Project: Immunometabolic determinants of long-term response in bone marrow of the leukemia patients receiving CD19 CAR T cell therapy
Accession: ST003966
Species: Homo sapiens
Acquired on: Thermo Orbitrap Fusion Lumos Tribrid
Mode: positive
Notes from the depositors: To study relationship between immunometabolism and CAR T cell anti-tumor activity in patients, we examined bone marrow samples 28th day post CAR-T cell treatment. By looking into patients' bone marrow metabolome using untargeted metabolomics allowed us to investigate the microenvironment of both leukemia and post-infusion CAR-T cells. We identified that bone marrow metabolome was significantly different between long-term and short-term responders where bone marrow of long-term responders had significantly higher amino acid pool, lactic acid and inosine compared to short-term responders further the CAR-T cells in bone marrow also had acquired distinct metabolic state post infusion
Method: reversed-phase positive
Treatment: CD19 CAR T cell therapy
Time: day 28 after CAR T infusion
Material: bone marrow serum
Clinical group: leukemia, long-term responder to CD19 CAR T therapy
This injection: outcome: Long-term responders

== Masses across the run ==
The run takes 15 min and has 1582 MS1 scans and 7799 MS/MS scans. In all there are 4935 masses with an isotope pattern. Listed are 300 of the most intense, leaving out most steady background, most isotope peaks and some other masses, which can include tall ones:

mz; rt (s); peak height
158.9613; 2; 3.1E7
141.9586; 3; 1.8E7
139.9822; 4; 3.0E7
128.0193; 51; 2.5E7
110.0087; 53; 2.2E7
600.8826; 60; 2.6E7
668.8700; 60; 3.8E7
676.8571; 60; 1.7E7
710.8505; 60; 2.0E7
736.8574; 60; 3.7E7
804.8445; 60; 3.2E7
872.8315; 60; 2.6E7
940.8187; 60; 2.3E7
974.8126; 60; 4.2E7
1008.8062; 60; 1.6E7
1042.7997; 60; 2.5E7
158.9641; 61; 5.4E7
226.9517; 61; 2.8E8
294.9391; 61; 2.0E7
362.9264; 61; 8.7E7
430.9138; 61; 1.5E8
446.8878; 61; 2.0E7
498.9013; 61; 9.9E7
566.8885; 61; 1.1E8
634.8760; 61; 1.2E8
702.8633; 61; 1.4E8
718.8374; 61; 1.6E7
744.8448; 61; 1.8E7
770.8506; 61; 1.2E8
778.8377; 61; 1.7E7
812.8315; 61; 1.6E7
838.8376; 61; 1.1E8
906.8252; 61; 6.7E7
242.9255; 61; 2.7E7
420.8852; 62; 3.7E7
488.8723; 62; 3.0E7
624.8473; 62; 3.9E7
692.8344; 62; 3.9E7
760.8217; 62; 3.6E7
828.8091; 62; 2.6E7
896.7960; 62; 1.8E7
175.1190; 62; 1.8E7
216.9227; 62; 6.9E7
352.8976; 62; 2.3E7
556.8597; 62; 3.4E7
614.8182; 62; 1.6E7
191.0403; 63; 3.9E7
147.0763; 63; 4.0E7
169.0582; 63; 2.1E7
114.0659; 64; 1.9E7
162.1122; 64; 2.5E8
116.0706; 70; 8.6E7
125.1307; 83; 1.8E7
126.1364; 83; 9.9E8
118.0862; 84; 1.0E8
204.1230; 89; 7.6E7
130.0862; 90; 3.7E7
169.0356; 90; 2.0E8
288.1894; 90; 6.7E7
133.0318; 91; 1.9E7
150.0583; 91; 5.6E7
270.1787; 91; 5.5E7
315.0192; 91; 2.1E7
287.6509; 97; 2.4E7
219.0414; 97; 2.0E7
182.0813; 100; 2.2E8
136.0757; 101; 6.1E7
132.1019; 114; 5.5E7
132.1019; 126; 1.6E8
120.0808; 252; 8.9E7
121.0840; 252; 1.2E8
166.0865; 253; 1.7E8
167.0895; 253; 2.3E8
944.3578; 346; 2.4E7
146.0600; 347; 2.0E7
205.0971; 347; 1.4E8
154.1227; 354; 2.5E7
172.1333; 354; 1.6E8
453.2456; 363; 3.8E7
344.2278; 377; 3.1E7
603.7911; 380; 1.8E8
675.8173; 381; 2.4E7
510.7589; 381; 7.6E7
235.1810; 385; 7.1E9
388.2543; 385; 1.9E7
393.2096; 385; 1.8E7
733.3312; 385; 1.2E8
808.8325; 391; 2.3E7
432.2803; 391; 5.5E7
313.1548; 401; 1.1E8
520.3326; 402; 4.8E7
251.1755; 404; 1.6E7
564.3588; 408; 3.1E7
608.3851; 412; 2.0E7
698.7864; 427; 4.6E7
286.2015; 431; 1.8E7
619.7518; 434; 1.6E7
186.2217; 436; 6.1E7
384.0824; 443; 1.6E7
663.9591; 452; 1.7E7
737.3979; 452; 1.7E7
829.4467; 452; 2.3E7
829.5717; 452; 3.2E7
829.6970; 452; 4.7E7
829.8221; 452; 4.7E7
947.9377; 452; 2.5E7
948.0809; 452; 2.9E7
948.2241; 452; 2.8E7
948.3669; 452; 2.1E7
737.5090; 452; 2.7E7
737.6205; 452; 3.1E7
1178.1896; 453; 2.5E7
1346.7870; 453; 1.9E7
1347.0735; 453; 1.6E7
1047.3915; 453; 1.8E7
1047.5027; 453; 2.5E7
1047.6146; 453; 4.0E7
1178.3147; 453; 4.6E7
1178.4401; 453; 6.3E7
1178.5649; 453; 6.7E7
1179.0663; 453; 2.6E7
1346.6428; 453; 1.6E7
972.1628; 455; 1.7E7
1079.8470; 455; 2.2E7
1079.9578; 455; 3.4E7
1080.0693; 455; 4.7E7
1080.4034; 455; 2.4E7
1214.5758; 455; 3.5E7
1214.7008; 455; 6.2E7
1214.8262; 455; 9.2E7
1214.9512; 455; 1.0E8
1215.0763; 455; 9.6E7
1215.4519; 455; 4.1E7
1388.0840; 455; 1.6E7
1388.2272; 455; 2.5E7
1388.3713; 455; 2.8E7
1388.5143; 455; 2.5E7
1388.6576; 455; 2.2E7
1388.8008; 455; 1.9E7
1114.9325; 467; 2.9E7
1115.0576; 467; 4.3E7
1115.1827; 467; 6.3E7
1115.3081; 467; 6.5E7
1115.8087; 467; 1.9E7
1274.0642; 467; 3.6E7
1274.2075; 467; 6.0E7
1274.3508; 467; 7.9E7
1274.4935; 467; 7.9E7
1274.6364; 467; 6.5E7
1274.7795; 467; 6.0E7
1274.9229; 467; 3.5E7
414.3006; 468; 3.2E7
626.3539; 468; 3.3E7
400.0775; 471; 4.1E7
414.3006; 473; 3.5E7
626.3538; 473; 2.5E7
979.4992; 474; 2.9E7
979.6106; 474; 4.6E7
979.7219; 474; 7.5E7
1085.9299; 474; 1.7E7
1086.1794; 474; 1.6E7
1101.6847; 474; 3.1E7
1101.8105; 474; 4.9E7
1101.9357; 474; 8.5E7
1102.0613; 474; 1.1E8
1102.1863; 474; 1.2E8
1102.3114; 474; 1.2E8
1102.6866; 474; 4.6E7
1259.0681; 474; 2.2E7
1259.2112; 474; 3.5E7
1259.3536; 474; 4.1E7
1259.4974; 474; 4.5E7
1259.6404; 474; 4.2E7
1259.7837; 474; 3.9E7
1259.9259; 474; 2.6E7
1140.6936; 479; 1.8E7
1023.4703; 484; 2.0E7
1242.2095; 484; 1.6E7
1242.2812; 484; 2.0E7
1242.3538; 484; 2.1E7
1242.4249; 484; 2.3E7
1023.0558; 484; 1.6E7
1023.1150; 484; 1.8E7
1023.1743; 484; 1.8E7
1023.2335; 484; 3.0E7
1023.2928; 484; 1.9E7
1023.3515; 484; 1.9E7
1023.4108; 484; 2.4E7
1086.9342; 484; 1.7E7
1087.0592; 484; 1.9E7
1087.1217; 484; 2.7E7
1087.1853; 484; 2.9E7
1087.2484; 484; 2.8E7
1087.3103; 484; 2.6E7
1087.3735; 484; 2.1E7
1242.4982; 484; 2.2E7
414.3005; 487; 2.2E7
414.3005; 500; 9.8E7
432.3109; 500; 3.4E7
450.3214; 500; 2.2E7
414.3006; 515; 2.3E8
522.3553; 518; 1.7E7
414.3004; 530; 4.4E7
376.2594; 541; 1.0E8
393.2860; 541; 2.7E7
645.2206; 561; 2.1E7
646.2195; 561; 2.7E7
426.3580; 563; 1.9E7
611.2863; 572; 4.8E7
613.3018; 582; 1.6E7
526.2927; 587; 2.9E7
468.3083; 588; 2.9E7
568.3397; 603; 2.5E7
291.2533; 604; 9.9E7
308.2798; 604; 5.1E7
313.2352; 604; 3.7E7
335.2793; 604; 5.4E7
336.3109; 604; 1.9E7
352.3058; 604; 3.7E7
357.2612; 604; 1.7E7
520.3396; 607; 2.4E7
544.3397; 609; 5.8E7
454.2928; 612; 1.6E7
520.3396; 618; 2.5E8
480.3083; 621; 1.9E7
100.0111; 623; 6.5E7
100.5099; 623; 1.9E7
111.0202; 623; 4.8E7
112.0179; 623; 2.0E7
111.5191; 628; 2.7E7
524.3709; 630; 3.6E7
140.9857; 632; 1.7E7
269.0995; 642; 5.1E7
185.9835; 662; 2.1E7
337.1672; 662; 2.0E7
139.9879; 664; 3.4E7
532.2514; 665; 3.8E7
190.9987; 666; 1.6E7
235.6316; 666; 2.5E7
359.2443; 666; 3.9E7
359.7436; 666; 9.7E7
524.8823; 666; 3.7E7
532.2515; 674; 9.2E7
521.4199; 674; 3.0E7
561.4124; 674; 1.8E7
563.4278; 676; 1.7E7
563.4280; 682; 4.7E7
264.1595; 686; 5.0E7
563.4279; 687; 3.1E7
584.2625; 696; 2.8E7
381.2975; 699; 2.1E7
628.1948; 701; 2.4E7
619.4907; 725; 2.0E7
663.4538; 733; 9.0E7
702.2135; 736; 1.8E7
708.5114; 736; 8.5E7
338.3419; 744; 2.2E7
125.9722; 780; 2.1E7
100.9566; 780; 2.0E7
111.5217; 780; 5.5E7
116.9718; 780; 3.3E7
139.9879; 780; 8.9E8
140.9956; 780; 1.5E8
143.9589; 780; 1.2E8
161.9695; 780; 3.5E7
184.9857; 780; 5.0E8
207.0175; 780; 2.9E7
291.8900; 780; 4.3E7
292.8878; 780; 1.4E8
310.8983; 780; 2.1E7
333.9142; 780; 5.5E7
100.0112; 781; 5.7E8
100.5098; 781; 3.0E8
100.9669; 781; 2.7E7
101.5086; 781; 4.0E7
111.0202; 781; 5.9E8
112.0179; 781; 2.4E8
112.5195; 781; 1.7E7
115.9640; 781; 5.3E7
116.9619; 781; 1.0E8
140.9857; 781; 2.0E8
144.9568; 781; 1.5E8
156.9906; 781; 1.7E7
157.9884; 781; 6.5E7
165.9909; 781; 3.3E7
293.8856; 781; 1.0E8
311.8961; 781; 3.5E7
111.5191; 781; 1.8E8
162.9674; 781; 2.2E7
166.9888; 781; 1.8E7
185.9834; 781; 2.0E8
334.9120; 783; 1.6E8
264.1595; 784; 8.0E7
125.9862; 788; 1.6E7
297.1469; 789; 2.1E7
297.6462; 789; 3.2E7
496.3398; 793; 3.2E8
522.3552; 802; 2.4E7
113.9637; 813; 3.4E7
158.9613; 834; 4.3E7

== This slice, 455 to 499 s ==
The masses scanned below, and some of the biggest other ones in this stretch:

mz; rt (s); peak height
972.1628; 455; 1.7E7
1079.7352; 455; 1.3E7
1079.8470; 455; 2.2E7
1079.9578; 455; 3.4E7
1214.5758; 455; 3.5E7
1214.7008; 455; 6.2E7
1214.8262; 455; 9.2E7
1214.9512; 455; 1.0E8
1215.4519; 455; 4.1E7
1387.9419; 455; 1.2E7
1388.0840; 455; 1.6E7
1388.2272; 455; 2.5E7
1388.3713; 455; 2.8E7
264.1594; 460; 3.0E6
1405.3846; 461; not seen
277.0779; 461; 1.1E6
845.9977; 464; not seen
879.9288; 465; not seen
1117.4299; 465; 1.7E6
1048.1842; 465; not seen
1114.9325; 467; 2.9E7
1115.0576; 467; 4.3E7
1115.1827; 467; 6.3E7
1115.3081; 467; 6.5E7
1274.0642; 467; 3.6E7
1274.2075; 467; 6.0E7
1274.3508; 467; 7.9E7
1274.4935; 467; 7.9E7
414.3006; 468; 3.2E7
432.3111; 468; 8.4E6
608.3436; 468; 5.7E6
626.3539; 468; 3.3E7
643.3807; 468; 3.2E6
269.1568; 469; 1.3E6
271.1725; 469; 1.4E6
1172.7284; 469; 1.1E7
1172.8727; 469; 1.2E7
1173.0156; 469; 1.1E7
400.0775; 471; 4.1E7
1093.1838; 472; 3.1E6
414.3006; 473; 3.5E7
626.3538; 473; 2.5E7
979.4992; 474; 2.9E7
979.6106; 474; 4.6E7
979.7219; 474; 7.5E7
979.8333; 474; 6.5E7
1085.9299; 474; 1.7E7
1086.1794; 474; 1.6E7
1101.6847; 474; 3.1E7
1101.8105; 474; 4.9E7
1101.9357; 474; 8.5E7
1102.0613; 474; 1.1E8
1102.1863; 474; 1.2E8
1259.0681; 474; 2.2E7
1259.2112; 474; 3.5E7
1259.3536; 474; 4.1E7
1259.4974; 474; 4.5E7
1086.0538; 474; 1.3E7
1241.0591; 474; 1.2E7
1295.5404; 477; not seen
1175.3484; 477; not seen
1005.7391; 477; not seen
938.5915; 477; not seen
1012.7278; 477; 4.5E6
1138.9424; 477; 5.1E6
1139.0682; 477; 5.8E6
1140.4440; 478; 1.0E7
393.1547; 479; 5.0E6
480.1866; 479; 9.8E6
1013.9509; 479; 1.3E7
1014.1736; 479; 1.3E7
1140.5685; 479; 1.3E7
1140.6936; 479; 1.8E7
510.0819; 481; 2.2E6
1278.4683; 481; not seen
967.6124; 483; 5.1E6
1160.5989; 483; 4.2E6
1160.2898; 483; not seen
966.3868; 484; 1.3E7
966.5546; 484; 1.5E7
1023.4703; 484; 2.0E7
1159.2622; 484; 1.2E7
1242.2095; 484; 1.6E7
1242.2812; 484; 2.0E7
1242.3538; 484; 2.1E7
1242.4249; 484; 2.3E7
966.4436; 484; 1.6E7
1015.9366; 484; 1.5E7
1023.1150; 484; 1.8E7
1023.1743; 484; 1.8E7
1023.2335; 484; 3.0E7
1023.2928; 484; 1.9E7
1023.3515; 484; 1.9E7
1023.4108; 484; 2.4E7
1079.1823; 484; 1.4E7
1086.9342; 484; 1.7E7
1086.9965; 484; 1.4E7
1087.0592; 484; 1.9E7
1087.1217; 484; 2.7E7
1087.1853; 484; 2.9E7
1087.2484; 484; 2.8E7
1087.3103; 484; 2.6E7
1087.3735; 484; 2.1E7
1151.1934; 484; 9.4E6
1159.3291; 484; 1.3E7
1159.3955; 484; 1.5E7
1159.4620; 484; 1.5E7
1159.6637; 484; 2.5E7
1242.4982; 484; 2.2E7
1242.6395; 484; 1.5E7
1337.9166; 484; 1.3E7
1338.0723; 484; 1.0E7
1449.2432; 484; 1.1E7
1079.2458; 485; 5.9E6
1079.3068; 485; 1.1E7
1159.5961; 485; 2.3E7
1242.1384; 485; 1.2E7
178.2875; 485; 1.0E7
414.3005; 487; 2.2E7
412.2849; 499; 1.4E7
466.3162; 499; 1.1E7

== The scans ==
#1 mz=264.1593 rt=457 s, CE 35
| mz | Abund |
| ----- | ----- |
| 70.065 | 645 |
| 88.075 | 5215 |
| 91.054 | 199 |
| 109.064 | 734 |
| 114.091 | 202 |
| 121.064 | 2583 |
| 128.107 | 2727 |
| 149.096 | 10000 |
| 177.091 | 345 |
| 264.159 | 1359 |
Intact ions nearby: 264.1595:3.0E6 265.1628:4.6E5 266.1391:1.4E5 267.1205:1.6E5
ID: Ion formula C15H22NO3+; adduct and structure open. (p = 1.00). Class: Organooxygen compounds.
Peak formulas, by exact mass:
  70.065 = C4H8N+
  88.075 = C4H10NO+
  109.064 = C7H9O+
  121.064 = C8H9O+
  128.107 = C7H14NO+
  149.096 = C10H13O+
  264.159 = precursor

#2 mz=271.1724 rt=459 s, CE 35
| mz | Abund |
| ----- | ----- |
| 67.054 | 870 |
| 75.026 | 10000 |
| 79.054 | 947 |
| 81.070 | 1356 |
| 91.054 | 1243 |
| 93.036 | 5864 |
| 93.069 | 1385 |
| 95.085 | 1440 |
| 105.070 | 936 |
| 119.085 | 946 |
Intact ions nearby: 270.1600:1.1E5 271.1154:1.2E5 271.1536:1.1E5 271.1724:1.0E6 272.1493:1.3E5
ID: Level 4: C15H27O2S+.
Peak formulas, by exact mass:
  67.054 = C5H7+
  75.026 = C3H7S+
  79.054 = C6H7+
  81.070 = C6H9+
  91.054 = C7H7+
  93.036 = C3H9OS+
  93.069 = C7H9+
  95.085 = C7H11+
  105.070 = C8H9+
  119.085 = C9H11+

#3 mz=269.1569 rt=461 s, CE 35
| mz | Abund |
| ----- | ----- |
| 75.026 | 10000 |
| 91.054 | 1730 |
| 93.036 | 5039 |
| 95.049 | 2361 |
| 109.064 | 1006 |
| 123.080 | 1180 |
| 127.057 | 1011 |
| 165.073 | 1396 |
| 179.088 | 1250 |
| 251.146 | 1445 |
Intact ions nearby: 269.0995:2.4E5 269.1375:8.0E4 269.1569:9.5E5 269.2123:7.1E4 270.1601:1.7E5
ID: Level 4: C15H25O2S+.
Peak formulas, by exact mass:
  75.026 = C3H7S+
  91.054 = C7H7+
  93.036 = C3H9OS+
  95.049 = C6H7O+
  109.064 = C7H9O+
  123.080 = C8H11O+
  127.057 = C7H11S+
  165.073 = C10H13S+
  179.088 = C11H15S+ loss of C4H10O2
  251.146 = C15H23OS+ loss of H2O

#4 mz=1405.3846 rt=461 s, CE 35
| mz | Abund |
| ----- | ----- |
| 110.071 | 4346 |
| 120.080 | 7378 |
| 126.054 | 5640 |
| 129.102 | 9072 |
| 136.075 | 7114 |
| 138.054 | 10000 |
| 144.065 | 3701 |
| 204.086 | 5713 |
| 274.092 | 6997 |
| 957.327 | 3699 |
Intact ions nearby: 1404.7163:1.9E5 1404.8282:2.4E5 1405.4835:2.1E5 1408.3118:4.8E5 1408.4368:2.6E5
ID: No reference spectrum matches. No formula scored well. Low-mass fragments fit 144.065 C6H10NO3+, 138.054 C7H8NO2+, 136.075 C8H10NO+, 129.102 C6H13N2O+, 126.054 C6H8NO2+, 120.080 C8H10N+, 110.071 C5H8N3+. Commonly read as 136.075 (tyrosine immonium), 120.080 (phenylalanine immonium), 110.071 (histidine immonium), though other structures fit.

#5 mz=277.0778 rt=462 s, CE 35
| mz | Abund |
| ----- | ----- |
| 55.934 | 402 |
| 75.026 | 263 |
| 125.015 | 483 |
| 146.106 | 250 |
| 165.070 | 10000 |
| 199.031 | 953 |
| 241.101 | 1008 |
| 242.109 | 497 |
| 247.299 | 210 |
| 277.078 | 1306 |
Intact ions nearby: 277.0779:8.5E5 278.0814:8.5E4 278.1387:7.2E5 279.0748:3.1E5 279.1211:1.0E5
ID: Tentatively (2-Chlorophenyl)diphenylmethanol, OC(c1ccccc1)(c1ccccc1)c1ccccc1Cl (C19H15ClO, [M+H-H2O]+). (p = 0.66). Class: Triphenyl compounds.
Peak formulas, by exact mass:
  125.015 = C7H6Cl+
  165.070 = C13H9+
  199.031 = C13H8Cl+ loss of C6H6
  277.078 = precursor
Structure candidates for C19H15ClO [M+H-H2O]+, most likely first:
  (2-Chlorophenyl)diphenylmethanol, OC(c1ccccc1)(c1ccccc1)c1ccccc1Cl, p=66%
  (4-chlorophenyl)-diphenylmethanol, OC(c1ccccc1)(c1ccccc1)c1ccc(Cl)cc1, p=3%
  something else, p=31%

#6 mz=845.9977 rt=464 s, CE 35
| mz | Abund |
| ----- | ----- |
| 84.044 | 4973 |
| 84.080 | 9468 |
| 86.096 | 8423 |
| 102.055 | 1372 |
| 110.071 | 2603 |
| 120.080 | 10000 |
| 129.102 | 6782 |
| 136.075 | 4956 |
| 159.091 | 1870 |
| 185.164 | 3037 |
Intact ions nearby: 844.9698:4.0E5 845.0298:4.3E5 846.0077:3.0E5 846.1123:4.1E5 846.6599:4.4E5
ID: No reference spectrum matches. No formula scored well. Low-mass fragments fit 159.091 C10H11N2+, 136.075 C8H10NO+, 129.102 C6H13N2O+, 120.080 C8H10N+, 110.071 C5H8N3+, 102.055 C4H8NO2+, 86.096 C5H12N+, 84.080 C5H10N+, 84.044 C4H6NO+. Commonly read as 159.091 (tryptophan immonium), 136.075 (tyrosine immonium), 120.080 (phenylalanine immonium), though other structures fit.

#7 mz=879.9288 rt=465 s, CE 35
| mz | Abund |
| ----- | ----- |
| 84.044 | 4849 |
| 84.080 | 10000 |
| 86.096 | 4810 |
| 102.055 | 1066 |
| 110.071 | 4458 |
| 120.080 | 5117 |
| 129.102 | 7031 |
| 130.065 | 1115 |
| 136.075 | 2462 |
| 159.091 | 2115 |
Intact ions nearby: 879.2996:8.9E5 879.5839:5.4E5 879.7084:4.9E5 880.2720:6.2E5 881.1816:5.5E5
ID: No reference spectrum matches. No formula scored well. Low-mass fragments fit 159.091 C10H11N2+, 136.075 C8H10NO+, 130.065 C9H8N+, 129.102 C6H13N2O+, 120.080 C8H10N+, 110.071 C5H8N3+, 102.055 C4H8NO2+, 86.096 C5H12N+, 84.080 C5H10N+, 84.044 C4H6NO+. Commonly read as 159.091 (tryptophan immonium), 136.075 (tyrosine immonium), 120.080 (phenylalanine immonium), though other structures fit.

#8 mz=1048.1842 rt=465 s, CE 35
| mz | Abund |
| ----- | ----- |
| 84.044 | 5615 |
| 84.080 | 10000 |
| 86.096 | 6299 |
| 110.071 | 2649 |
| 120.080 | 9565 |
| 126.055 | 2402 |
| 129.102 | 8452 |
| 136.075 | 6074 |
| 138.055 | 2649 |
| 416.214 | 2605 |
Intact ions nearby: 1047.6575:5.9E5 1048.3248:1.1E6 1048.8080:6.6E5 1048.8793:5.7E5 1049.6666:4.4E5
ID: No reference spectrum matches. No formula scored well. Low-mass fragments fit 138.055 C7H8NO2+, 136.075 C8H10NO+, 129.102 C6H13N2O+, 126.055 C6H8NO2+, 120.080 C8H10N+, 110.071 C5H8N3+, 86.096 C5H12N+, 84.080 C5H10N+, 84.044 C4H6NO+. Commonly read as 136.075 (tyrosine immonium), 120.080 (phenylalanine immonium), 110.071 (histidine immonium), though other structures fit.

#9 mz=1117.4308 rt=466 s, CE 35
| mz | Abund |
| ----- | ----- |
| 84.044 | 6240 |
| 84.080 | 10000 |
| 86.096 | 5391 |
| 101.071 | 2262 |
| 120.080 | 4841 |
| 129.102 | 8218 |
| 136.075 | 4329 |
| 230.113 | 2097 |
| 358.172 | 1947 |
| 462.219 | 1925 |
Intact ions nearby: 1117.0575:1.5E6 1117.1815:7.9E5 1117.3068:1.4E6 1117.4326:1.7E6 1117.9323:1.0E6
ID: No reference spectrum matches. No formula scored well. Low-mass fragments fit 136.075 C8H10NO+, 129.102 C6H13N2O+, 120.080 C8H10N+, 101.071 C4H9N2O+, 86.096 C5H12N+, 84.080 C5H10N+, 84.044 C4H6NO+. Commonly read as 136.075 (tyrosine immonium), 120.080 (phenylalanine immonium), 86.096 (leucine or isoleucine immonium), though other structures fit. The spectrum may be mixed.

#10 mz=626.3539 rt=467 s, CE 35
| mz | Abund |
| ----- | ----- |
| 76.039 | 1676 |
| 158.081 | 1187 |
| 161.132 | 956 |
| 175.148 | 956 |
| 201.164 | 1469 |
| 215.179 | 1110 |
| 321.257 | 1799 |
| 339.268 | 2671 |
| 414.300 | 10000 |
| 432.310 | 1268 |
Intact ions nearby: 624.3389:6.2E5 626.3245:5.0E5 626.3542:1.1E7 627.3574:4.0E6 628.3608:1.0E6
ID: Ion C32H52NO11+, likely [M+H]+ of C32H51NO11; structure open. (p = 0.96). Class: Steroids and steroid derivatives.
Peak formulas, by exact mass:
  76.039 = C2H6NO2+
  158.081 = C7H12NO3+
  161.132 = C12H17+
  175.148 = C13H19+
  201.164 = C15H21+
  215.179 = C16H23+
  321.257 = C24H33+
  339.268 = C24H35O+
  414.300 = C26H40NO3+
  432.310 = C26H42NO4+
Structure candidates for C32H51NO11 [M+H]+, most likely first:
  Glycochenodeoxycholic acid 3-glucuronide, CC(CCC(=O)NCC(=O)O)C1CCC2C3C(O)CC4CC(OC5OC(C(=O)O)C(O)C(O)C5O)CCC4(C)C3CCC12C, p=17%
  CC(CCC(=O)NCC(=O)O)C1CCC2C3CCC4CC(OC5OC(C(=O)O)C(O)C(O)C5O)CCC4(C)C3CC(O)C12C (in silico), p=12%
  something else, p=71%

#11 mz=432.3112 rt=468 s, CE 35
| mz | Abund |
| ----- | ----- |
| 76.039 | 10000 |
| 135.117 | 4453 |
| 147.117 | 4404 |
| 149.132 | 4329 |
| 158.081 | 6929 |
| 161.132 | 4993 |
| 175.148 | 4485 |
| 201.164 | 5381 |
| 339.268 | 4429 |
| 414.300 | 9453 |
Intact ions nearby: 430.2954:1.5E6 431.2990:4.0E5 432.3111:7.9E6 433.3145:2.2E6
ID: Comes out with scan 10, which has this ion among its fragments, so it may be a piece formed before the scan. From this scan alone: Ion formula C26H42NO4+; adduct and structure open. (p = 1.00). Class: Steroids and steroid derivatives.
Peak formulas, by exact mass:
  76.039 = C2H6NO2+
  135.117 = C10H15+
  147.117 = C11H15+
  149.132 = C11H17+
  158.081 = C7H12NO3+
  161.132 = C12H17+
  175.148 = C13H19+
  201.164 = C15H21+
  339.268 = C24H35O+ loss of C2H7NO3
  414.300 = C26H40NO3+ loss of H2O

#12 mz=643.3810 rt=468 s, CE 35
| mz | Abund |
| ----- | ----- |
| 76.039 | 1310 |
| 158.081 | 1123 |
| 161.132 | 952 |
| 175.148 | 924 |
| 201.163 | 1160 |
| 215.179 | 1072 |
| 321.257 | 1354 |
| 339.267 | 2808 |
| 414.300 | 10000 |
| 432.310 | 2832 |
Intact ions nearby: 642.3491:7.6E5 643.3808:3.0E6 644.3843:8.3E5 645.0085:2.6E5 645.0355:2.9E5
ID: Appears at about the same time as scan 10, and together they fit one molecule, C32H51NO11, as [M+H]+ there and [M+NH4]+ here. The ion is then C32H55N2O11+.
Peak formulas, by exact mass:
  76.039 = C2H6NO2+
  158.081 = C7H12NO3+
  161.132 = C12H17+
  175.148 = C13H19+
  201.163 = C15H21+
  215.179 = C16H23+
  321.257 = C24H33+
  339.267 = C24H35O+
  414.300 = C26H40NO3+
  432.310 = C26H42NO4+

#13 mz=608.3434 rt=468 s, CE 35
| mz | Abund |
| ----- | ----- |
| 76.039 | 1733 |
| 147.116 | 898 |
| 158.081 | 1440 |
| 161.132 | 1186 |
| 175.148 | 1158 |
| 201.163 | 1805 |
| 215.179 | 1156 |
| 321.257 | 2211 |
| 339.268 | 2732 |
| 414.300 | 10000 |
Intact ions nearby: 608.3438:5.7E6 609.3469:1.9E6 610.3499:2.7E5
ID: Elutes with scan 10, and together they fit one molecule, C32H51NO11, as [M+H]+ there and [M+H-H2O]+ here. That would make the ion C32H50NO10+.
Peak formulas, by exact mass:
  76.039 = C2H6NO2+
  147.116 = C11H15+
  158.081 = C7H12NO3+
  161.132 = C12H17+
  175.148 = C13H19+
  201.163 = C15H21+
  215.179 = C16H23+
  321.257 = C24H33+
  339.268 = C24H35O+
  414.300 = C26H40NO3+

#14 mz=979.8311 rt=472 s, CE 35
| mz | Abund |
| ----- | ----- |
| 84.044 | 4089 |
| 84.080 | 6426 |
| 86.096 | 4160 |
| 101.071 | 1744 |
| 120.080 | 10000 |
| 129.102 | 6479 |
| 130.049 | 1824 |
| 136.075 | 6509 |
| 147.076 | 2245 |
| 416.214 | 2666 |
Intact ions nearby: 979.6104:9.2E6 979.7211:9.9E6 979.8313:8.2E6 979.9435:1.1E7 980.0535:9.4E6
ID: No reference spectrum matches. No formula scored well. Low-mass fragments fit 147.076 C5H11N2O3+, 136.075 C8H10NO+, 130.049 C5H8NO3+, 129.102 C6H13N2O+, 120.080 C8H10N+, 101.071 C4H9N2O+, 86.096 C5H12N+, 84.080 C5H10N+, 84.044 C4H6NO+. Commonly read as 136.075 (tyrosine immonium), 120.080 (phenylalanine immonium), 86.096 (leucine or isoleucine immonium), though other structures fit. The spectrum may be mixed.

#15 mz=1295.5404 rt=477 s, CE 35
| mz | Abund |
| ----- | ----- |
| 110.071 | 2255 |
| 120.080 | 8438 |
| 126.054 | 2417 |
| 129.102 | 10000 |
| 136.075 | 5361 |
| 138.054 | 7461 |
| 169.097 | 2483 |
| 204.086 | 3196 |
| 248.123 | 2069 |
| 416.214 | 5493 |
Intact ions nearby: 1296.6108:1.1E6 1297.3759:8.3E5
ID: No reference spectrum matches. No formula scored well. Low-mass fragments fit 169.097 C8H13N2O2+, 138.054 C7H8NO2+, 136.075 C8H10NO+, 129.102 C6H13N2O+, 126.054 C6H8NO2+, 120.080 C8H10N+, 110.071 C5H8N3+. Commonly read as 136.075 (tyrosine immonium), 120.080 (phenylalanine immonium), 110.071 (histidine immonium), though other structures fit.

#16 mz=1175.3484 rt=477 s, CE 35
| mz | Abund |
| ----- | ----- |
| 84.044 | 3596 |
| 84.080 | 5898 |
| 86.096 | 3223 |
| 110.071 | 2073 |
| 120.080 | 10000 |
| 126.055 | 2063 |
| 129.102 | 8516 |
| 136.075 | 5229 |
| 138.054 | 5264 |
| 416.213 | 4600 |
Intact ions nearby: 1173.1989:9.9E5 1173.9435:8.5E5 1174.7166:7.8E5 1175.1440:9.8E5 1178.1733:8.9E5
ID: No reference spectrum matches. No formula scored well. Low-mass fragments fit 138.054 C7H8NO2+, 136.075 C8H10NO+, 129.102 C6H13N2O+, 126.055 C6H8NO2+, 120.080 C8H10N+, 110.071 C5H8N3+, 86.096 C5H12N+, 84.080 C5H10N+, 84.044 C4H6NO+. Commonly read as 136.075 (tyrosine immonium), 120.080 (phenylalanine immonium), 110.071 (histidine immonium), though other structures fit.

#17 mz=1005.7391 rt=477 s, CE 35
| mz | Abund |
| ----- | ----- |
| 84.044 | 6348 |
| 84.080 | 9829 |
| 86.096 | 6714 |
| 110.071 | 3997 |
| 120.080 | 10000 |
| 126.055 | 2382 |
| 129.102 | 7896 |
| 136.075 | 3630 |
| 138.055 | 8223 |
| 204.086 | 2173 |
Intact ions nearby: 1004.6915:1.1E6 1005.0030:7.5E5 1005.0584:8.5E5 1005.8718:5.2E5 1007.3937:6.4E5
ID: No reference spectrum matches. No formula scored well. Low-mass fragments fit 138.055 C7H8NO2+, 136.075 C8H10NO+, 129.102 C6H13N2O+, 126.055 C6H8NO2+, 120.080 C8H10N+, 110.071 C5H8N3+, 86.096 C5H12N+, 84.080 C5H10N+, 84.044 C4H6NO+. Commonly read as 136.075 (tyrosine immonium), 120.080 (phenylalanine immonium), 110.071 (histidine immonium), though other structures fit.

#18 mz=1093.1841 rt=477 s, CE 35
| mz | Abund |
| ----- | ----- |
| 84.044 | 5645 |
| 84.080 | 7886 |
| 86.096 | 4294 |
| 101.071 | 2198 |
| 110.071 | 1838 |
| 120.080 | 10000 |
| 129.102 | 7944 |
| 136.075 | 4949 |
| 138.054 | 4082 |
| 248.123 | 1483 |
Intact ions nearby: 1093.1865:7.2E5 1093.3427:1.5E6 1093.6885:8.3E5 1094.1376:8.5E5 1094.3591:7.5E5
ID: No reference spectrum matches. No formula scored well. Low-mass fragments fit 138.054 C7H8NO2+, 136.075 C8H10NO+, 129.102 C6H13N2O+, 120.080 C8H10N+, 110.071 C5H8N3+, 101.071 C4H9N2O+, 86.096 C5H12N+, 84.080 C5H10N+, 84.044 C4H6NO+. Commonly read as 136.075 (tyrosine immonium), 120.080 (phenylalanine immonium), 110.071 (histidine immonium), though other structures fit. The spectrum may be mixed.

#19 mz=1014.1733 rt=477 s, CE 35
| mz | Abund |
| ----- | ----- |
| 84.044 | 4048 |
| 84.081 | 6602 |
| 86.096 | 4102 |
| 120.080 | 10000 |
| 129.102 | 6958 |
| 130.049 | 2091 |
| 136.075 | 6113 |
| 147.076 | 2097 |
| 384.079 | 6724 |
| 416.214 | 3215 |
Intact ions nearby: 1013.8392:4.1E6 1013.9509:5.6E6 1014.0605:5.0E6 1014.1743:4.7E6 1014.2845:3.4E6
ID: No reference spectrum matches. No formula scored well. Low-mass fragments fit 147.076 C5H11N2O3+, 136.075 C8H10NO+, 130.049 C5H8NO3+, 129.102 C6H13N2O+, 120.080 C8H10N+, 86.096 C5H12N+, 84.081 C5H10N+, 84.044 C4H6NO+. Commonly read as 136.075 (tyrosine immonium), 120.080 (phenylalanine immonium), 86.096 (leucine or isoleucine immonium), though other structures fit. The spectrum may be mixed.

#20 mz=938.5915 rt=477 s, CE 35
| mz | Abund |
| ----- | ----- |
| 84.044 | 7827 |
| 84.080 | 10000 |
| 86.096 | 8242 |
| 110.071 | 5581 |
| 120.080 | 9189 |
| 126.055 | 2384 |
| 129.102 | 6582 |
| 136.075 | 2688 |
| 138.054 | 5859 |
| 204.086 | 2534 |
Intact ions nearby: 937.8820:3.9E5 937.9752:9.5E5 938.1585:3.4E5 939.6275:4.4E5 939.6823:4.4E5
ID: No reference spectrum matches. No formula scored well. Low-mass fragments fit 138.054 C7H8NO2+, 136.075 C8H10NO+, 129.102 C6H13N2O+, 126.055 C6H8NO2+, 120.080 C8H10N+, 110.071 C5H8N3+, 86.096 C5H12N+, 84.080 C5H10N+, 84.044 C4H6NO+. Commonly read as 136.075 (tyrosine immonium), 120.080 (phenylalanine immonium), 110.071 (histidine immonium), though other structures fit.

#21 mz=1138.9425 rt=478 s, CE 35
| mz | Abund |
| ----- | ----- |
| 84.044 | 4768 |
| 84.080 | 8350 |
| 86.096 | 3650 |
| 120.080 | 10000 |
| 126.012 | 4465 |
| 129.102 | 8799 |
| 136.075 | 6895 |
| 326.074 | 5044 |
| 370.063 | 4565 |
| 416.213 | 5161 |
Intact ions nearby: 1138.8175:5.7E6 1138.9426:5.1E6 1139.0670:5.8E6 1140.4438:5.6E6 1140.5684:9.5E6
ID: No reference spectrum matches. No formula scored well. Low-mass fragments fit 136.075 C8H10NO+, 129.102 C6H13N2O+, 120.080 C8H10N+, 86.096 C5H12N+, 84.080 C5H10N+, 84.044 C4H6NO+. Commonly read as 136.075 (tyrosine immonium), 120.080 (phenylalanine immonium), 86.096 (leucine or isoleucine immonium), though other structures fit. The spectrum may be mixed.

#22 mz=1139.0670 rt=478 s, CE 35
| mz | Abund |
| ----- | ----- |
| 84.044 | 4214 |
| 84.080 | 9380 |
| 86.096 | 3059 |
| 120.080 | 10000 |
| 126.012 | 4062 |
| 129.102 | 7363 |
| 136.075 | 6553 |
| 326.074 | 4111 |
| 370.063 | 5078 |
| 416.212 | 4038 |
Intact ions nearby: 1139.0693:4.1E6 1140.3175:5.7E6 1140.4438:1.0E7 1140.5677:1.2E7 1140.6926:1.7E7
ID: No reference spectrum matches. No formula scored well. Low-mass fragments fit 136.075 C8H10NO+, 129.102 C6H13N2O+, 120.080 C8H10N+, 86.096 C5H12N+, 84.080 C5H10N+, 84.044 C4H6NO+. Commonly read as 136.075 (tyrosine immonium), 120.080 (phenylalanine immonium), 86.096 (leucine or isoleucine immonium), though other structures fit. The spectrum may be mixed.

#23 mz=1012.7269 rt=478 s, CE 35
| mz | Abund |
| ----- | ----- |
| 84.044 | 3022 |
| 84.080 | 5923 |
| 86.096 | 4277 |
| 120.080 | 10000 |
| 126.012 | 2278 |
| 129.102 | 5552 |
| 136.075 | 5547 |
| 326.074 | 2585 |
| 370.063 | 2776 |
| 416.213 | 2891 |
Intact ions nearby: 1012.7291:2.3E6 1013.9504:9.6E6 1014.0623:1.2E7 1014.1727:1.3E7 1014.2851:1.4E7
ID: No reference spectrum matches. No formula scored well. Low-mass fragments fit 136.075 C8H10NO+, 129.102 C6H13N2O+, 120.080 C8H10N+, 86.096 C5H12N+, 84.080 C5H10N+, 84.044 C4H6NO+. Commonly read as 136.075 (tyrosine immonium), 120.080 (phenylalanine immonium), 86.096 (leucine or isoleucine immonium), though other structures fit. The spectrum may be mixed.

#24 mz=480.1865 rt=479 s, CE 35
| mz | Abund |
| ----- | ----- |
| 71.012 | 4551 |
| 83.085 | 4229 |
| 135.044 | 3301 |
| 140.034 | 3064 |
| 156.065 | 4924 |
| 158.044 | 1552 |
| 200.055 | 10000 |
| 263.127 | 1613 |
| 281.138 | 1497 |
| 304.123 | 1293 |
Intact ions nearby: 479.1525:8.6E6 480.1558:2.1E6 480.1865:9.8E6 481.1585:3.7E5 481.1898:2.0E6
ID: Tentative composition C23H30NO10+. (p = 0.54).
Peak formulas, by exact mass:
  71.012 = C3H3O2+
  83.085 = C6H11+
  135.044 = C8H7O2+
  140.034 = C6H6NO3+
  156.065 = C7H10NO3+
  158.044 = C6H8NO4+
  200.055 = C8H10NO5+
  263.127 = C15H19O4+
  281.138 = C15H21O5+
  304.123 = C9H22NO10+

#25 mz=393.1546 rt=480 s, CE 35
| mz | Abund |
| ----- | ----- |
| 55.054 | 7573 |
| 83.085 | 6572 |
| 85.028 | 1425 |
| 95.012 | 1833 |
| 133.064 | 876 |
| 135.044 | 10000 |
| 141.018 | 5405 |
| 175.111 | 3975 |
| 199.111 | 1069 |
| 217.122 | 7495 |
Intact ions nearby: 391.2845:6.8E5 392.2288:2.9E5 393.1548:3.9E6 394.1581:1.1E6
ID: Tentative composition C20H25O8+. (p = 0.54).
Peak formulas, by exact mass:
  55.054 = C4H7+
  83.085 = C6H11+
  85.028 = C4H5O2+
  95.012 = C5H3O2+
  133.064 = C9H9O+
  135.044 = C8H7O2+
  141.018 = C6H5O4+
  175.111 = C12H15O+
  199.111 = C14H15O+
  217.122 = C14H17O2+

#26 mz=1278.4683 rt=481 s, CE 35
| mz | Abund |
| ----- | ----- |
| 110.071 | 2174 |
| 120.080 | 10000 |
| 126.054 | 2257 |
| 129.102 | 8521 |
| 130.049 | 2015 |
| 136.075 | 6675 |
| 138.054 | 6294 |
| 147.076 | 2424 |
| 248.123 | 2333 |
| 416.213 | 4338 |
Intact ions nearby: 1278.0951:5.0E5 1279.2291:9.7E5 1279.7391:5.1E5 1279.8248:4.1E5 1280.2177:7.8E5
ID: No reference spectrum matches. No formula scored well. Low-mass fragments fit 147.076 C5H11N2O3+, 138.054 C7H8NO2+, 136.075 C8H10NO+, 130.049 C5H8NO3+, 129.102 C6H13N2O+, 126.054 C6H8NO2+, 120.080 C8H10N+, 110.071 C5H8N3+. Commonly read as 136.075 (tyrosine immonium), 120.080 (phenylalanine immonium), 110.071 (histidine immonium), though other structures fit.

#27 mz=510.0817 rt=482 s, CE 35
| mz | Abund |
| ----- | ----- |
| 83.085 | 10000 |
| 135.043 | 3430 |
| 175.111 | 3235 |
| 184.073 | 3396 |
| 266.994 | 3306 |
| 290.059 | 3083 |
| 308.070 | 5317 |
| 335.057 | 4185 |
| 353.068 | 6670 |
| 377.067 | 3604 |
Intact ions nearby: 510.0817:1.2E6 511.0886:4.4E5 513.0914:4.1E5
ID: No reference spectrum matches. No formula scored well. Low-mass fragments fit 83.085 C6H11+.

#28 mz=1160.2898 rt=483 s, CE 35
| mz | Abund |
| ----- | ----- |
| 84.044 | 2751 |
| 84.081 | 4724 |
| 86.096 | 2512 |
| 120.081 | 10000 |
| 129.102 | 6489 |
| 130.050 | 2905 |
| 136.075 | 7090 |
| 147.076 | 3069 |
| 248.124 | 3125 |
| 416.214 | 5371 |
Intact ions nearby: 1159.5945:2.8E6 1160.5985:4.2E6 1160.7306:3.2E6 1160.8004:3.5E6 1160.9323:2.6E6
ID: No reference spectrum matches. No formula scored well. Low-mass fragments fit 147.076 C5H11N2O3+, 136.075 C8H10NO+, 130.050 C5H8NO3+, 129.102 C6H13N2O+, 120.081 C8H10N+, 86.096 C5H12N+, 84.081 C5H10N+, 84.044 C4H6NO+. Commonly read as 136.075 (tyrosine immonium), 120.081 (phenylalanine immonium), 86.096 (leucine or isoleucine immonium), though other structures fit.

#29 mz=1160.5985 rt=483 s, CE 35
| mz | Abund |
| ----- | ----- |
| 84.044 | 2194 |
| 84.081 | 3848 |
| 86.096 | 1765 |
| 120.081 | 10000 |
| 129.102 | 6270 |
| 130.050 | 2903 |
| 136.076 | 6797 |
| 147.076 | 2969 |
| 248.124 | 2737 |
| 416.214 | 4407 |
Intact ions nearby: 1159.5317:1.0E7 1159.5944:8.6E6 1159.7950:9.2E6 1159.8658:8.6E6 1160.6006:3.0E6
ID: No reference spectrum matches. No formula scored well. Low-mass fragments fit 147.076 C5H11N2O3+, 136.076 C8H10NO+, 130.050 C5H8NO3+, 129.102 C6H13N2O+, 120.081 C8H10N+, 86.096 C5H12N+, 84.081 C5H10N+, 84.044 C4H6NO+. Commonly read as 136.076 (tyrosine immonium), 120.081 (phenylalanine immonium), 86.096 (leucine or isoleucine immonium), though other structures fit. The spectrum may be mixed.

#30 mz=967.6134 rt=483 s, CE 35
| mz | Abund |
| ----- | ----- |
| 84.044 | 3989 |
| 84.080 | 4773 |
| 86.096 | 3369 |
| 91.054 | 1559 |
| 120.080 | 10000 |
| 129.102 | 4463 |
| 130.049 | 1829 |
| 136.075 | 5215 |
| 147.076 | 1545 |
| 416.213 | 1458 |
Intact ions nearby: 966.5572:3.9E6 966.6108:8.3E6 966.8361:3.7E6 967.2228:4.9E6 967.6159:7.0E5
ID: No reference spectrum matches. No formula scored well. Low-mass fragments fit 147.076 C5H11N2O3+, 136.075 C8H10NO+, 130.049 C5H8NO3+, 129.102 C6H13N2O+, 120.080 C8H10N+, 91.054 C7H7+, 86.096 C5H12N+, 84.080 C5H10N+, 84.044 C4H6NO+. Commonly read as 136.075 (tyrosine immonium), 120.080 (phenylalanine immonium), 91.054 (benzyl or tropylium), though other structures fit. The spectrum may be mixed.

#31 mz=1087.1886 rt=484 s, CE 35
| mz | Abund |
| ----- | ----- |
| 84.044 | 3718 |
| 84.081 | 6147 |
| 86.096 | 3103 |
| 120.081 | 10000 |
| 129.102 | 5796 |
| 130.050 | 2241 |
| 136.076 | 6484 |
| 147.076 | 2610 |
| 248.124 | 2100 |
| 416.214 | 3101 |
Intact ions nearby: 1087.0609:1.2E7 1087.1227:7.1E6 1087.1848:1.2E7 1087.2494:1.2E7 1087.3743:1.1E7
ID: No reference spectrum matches. No formula scored well. Low-mass fragments fit 147.076 C5H11N2O3+, 136.076 C8H10NO+, 130.050 C5H8NO3+, 129.102 C6H13N2O+, 120.081 C8H10N+, 86.096 C5H12N+, 84.081 C5H10N+, 84.044 C4H6NO+. Commonly read as 136.076 (tyrosine immonium), 120.081 (phenylalanine immonium), 86.096 (leucine or isoleucine immonium), though other structures fit. The spectrum may be mixed.

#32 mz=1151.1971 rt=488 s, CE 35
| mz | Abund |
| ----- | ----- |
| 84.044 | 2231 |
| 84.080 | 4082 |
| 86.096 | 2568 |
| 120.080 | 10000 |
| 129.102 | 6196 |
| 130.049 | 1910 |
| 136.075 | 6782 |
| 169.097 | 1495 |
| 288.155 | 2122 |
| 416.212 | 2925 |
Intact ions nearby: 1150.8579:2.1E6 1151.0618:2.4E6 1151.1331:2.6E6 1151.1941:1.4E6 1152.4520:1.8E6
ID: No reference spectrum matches. No formula scored well. Low-mass fragments fit 169.097 C8H13N2O2+, 136.075 C8H10NO+, 130.049 C5H8NO3+, 129.102 C6H13N2O+, 120.080 C8H10N+, 86.096 C5H12N+, 84.080 C5H10N+, 84.044 C4H6NO+. Commonly read as 136.075 (tyrosine immonium), 120.080 (phenylalanine immonium), 86.096 (leucine or isoleucine immonium), though other structures fit. The spectrum may be mixed.

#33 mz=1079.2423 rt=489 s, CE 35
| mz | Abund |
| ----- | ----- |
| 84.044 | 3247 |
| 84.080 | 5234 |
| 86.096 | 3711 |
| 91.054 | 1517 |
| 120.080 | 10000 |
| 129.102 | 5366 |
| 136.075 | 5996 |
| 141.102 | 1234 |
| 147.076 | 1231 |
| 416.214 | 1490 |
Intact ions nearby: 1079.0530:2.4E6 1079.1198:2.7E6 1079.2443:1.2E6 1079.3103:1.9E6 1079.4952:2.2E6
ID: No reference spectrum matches. No formula scored well. Low-mass fragments fit 147.076 C5H11N2O3+, 141.102 C7H13N2O+, 136.075 C8H10NO+, 129.102 C6H13N2O+, 120.080 C8H10N+, 91.054 C7H7+, 86.096 C5H12N+, 84.080 C5H10N+, 84.044 C4H6NO+. Commonly read as 136.075 (tyrosine immonium), 120.080 (phenylalanine immonium), 91.054 (benzyl or tropylium), though other structures fit. The spectrum may be mixed.

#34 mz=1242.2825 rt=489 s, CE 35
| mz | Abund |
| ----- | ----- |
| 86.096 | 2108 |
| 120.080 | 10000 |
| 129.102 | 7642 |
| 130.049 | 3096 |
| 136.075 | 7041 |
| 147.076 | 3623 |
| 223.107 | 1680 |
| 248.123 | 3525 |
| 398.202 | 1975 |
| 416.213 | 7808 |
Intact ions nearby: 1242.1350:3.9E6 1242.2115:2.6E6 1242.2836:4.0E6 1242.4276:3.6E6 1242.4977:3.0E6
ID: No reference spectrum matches. No formula scored well. Low-mass fragments fit 147.076 C5H11N2O3+, 136.075 C8H10NO+, 130.049 C5H8NO3+, 129.102 C6H13N2O+, 120.080 C8H10N+, 86.096 C5H12N+. Commonly read as 136.075 (tyrosine immonium), 120.080 (phenylalanine immonium), 86.096 (leucine or isoleucine immonium), though other structures fit. The spectrum may be mixed.

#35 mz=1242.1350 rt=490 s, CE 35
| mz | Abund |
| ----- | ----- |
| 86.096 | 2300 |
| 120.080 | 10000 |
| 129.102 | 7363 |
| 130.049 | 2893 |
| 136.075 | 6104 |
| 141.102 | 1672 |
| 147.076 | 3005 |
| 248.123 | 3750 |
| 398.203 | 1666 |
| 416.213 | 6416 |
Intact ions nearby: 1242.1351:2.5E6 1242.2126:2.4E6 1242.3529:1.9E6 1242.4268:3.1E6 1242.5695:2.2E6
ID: Likely multiply charged ion. This ion alone may not settle the call. (p = 0.90) The spectrum may be mixed.

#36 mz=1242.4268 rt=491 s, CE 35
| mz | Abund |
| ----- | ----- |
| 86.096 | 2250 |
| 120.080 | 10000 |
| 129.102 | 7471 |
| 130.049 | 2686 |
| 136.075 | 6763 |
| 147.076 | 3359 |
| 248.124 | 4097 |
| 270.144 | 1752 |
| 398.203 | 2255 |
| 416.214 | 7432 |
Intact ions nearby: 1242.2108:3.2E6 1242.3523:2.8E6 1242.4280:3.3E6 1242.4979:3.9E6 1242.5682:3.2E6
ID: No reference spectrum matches. No formula scored well. Low-mass fragments fit 147.076 C5H11N2O3+, 136.075 C8H10NO+, 130.049 C5H8NO3+, 129.102 C6H13N2O+, 120.080 C8H10N+, 86.096 C5H12N+. Commonly read as 136.075 (tyrosine immonium), 120.080 (phenylalanine immonium), 86.096 (leucine or isoleucine immonium), though other structures fit. The spectrum may be mixed.

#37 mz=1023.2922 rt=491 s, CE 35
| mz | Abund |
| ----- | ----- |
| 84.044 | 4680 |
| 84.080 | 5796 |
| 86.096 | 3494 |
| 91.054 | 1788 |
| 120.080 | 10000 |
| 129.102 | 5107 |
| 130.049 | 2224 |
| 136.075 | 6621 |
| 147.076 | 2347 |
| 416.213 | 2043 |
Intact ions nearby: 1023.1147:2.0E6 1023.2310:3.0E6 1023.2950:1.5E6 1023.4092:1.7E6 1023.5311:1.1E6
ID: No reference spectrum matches. No formula scored well. Low-mass fragments fit 147.076 C5H11N2O3+, 136.075 C8H10NO+, 130.049 C5H8NO3+, 129.102 C6H13N2O+, 120.080 C8H10N+, 91.054 C7H7+, 86.096 C5H12N+, 84.080 C5H10N+, 84.044 C4H6NO+. Commonly read as 136.075 (tyrosine immonium), 120.080 (phenylalanine immonium), 91.054 (benzyl or tropylium), though other structures fit. The spectrum may be mixed.

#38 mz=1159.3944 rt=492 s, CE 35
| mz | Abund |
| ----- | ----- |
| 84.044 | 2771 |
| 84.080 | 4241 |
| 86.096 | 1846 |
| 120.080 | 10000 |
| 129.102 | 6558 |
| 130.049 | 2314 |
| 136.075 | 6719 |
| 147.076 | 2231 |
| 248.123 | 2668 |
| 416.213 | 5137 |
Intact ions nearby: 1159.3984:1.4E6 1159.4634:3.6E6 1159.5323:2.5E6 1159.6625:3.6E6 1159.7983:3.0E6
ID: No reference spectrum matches. No formula scored well. Low-mass fragments fit 147.076 C5H11N2O3+, 136.075 C8H10NO+, 130.049 C5H8NO3+, 129.102 C6H13N2O+, 120.080 C8H10N+, 86.096 C5H12N+, 84.080 C5H10N+, 84.044 C4H6NO+. Commonly read as 136.075 (tyrosine immonium), 120.080 (phenylalanine immonium), 86.096 (leucine or isoleucine immonium), though other structures fit. The spectrum may be mixed.

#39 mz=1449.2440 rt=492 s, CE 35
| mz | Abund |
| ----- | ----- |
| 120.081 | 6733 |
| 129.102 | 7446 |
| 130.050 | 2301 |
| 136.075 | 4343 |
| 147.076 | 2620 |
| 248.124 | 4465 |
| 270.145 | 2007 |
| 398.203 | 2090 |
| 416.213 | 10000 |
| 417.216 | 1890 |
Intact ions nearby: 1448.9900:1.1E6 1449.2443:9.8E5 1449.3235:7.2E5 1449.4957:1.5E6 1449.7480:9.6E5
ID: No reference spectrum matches. No formula scored well. Low-mass fragments fit 147.076 C5H11N2O3+, 136.075 C8H10NO+, 130.050 C5H8NO3+, 129.102 C6H13N2O+, 120.081 C8H10N+. Commonly read as 136.075 (tyrosine immonium), 120.081 (phenylalanine immonium), though other structures fit. The spectrum may be mixed.

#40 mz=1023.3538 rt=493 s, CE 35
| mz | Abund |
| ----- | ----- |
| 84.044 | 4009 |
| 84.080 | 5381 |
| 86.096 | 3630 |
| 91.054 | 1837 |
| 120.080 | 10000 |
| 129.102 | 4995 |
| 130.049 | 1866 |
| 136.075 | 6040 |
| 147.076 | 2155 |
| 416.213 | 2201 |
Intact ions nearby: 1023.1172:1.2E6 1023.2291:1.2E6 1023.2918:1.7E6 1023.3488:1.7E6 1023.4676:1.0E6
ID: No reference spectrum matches. No formula scored well. Low-mass fragments fit 147.076 C5H11N2O3+, 136.075 C8H10NO+, 130.049 C5H8NO3+, 129.102 C6H13N2O+, 120.080 C8H10N+, 91.054 C7H7+, 86.096 C5H12N+, 84.080 C5H10N+, 84.044 C4H6NO+. Commonly read as 136.075 (tyrosine immonium), 120.080 (phenylalanine immonium), 91.054 (benzyl or tropylium), though other structures fit. The spectrum may be mixed.

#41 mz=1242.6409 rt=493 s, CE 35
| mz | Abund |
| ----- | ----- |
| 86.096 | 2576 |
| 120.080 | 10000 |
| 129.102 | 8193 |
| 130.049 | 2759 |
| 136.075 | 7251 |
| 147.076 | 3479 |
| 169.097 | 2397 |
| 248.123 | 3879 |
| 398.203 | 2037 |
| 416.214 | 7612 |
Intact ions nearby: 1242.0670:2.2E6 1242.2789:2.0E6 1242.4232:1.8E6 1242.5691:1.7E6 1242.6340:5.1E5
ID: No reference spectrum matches. No formula scored well. Low-mass fragments fit 169.097 C8H13N2O2+, 147.076 C5H11N2O3+, 136.075 C8H10NO+, 130.049 C5H8NO3+, 129.102 C6H13N2O+, 120.080 C8H10N+, 86.096 C5H12N+. Commonly read as 136.075 (tyrosine immonium), 120.080 (phenylalanine immonium), 86.096 (leucine or isoleucine immonium), though other structures fit. The spectrum may be mixed.

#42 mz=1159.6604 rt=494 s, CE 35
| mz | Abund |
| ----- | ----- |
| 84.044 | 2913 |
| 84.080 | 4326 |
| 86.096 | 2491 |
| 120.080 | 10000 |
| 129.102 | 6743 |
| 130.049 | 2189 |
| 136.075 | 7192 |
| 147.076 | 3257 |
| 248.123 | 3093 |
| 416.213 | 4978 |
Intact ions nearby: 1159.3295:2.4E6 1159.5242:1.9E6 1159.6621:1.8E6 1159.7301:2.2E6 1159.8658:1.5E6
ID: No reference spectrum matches. No formula scored well. Low-mass fragments fit 147.076 C5H11N2O3+, 136.075 C8H10NO+, 130.049 C5H8NO3+, 129.102 C6H13N2O+, 120.080 C8H10N+, 86.096 C5H12N+, 84.080 C5H10N+, 84.044 C4H6NO+. Commonly read as 136.075 (tyrosine immonium), 120.080 (phenylalanine immonium), 86.096 (leucine or isoleucine immonium), though other structures fit. The spectrum may be mixed.

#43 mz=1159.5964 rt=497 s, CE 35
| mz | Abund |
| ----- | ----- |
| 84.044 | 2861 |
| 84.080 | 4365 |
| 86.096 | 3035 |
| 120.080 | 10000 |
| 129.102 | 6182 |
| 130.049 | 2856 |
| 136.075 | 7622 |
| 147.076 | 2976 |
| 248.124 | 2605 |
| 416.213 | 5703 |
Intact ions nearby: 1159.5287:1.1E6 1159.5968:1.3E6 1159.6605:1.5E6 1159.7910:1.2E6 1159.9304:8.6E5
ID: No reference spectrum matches. No formula scored well. Low-mass fragments fit 147.076 C5H11N2O3+, 136.075 C8H10NO+, 130.049 C5H8NO3+, 129.102 C6H13N2O+, 120.080 C8H10N+, 86.096 C5H12N+, 84.080 C5H10N+, 84.044 C4H6NO+. Commonly read as 136.075 (tyrosine immonium), 120.080 (phenylalanine immonium), 86.096 (leucine or isoleucine immonium), though other structures fit. The spectrum may be mixed.

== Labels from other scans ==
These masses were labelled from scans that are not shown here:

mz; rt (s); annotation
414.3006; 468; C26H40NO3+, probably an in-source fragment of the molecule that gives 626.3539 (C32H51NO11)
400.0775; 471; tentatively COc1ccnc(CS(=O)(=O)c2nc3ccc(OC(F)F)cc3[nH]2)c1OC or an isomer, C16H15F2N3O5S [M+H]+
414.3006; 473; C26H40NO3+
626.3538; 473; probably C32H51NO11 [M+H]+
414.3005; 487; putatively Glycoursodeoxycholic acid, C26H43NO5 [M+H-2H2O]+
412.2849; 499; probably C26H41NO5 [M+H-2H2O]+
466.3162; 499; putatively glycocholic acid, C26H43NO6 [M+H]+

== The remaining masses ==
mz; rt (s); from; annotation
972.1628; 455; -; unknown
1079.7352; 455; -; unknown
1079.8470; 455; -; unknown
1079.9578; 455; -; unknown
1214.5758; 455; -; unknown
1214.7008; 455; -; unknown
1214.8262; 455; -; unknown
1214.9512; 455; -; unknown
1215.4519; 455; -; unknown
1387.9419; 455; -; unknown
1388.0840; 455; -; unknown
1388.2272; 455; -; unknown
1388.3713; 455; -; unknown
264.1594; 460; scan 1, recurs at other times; C15H22NO3+ (perhaps background, or a peak's tail)
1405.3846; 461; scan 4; unknown
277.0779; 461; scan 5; tentatively (2-Chlorophenyl)diphenylmethanol, C19H15ClO [M+H-H2O]+
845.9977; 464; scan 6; unknown
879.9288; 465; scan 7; unknown
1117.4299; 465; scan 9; unknown
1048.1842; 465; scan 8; unknown
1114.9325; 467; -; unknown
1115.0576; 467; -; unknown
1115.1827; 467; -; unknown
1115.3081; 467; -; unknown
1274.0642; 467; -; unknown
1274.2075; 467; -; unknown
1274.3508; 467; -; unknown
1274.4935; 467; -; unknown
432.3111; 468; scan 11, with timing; C26H42NO4+, probably an in-source fragment of the molecule that gives 626.3539 (C32H51NO11)
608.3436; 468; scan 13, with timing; probably [M+H-H2O]+ of the molecule that gives 626.3539 (C32H51NO11)
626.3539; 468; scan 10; probably C32H51NO11 [M+H]+
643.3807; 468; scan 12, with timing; probably [M+NH4]+ of the molecule that gives 626.3539 (C32H51NO11)
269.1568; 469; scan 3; C15H25O2S+
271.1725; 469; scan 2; C15H27O2S+
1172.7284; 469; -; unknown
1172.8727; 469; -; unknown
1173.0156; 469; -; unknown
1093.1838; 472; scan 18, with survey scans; probably an isotope peak of 1092.6754
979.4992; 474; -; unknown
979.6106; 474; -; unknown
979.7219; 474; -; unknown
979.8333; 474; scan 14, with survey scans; probably an isotope peak of 979.4992
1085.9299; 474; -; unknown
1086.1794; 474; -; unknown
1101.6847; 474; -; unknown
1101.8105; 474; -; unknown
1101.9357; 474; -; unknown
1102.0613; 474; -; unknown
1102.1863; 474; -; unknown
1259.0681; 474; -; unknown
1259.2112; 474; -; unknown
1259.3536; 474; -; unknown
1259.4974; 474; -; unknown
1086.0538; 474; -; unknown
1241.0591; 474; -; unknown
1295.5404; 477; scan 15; unknown
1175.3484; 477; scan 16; unknown
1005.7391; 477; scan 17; unknown
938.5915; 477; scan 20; unknown
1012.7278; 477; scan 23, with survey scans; probably an isotope peak of 1012.0604
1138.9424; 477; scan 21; unknown
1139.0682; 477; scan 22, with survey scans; probably an isotope peak of 1138.5657
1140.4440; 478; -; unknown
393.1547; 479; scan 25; tentatively C20H25O8+
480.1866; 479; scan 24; tentatively C23H30NO10+
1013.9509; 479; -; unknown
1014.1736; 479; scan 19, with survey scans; probably an isotope peak of 1013.8395
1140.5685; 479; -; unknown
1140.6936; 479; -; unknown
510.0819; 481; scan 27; unknown
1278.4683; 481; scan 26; unknown
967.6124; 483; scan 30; unknown
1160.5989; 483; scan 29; unknown
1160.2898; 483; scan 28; unknown
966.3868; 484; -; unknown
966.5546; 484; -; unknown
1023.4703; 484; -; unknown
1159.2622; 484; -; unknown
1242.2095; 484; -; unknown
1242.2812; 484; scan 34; unknown
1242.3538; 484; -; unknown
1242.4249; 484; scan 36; unknown
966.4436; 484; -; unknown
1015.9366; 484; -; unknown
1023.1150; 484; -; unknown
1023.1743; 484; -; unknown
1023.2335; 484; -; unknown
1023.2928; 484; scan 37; unknown
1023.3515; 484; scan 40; unknown
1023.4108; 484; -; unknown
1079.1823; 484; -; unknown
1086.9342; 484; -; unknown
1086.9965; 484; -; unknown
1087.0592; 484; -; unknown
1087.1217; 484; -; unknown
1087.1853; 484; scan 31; unknown
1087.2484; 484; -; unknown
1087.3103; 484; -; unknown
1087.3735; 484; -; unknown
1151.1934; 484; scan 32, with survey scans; probably an isotope peak of 1150.8621
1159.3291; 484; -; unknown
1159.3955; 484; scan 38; unknown
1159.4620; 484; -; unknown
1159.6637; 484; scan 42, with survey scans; probably an isotope peak of 1159.3291
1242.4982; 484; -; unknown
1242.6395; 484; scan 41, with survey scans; probably an isotope peak of 1242.1384
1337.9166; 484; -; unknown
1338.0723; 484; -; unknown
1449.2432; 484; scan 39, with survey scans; probably an isotope peak of 1448.9086
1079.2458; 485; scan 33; unknown
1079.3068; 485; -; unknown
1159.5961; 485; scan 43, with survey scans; probably an isotope peak of 1159.2622
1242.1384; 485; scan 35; probably a multiply charged ion
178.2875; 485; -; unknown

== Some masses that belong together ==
- At 468 s, 5 masses probably come from one molecule, C32H51NO11: 626.3539 [M+H]+, 643.3807 [M+NH4]+, 608.3436 [M+H-H2O]+, 414.3006 fragment and 432.3111 fragment.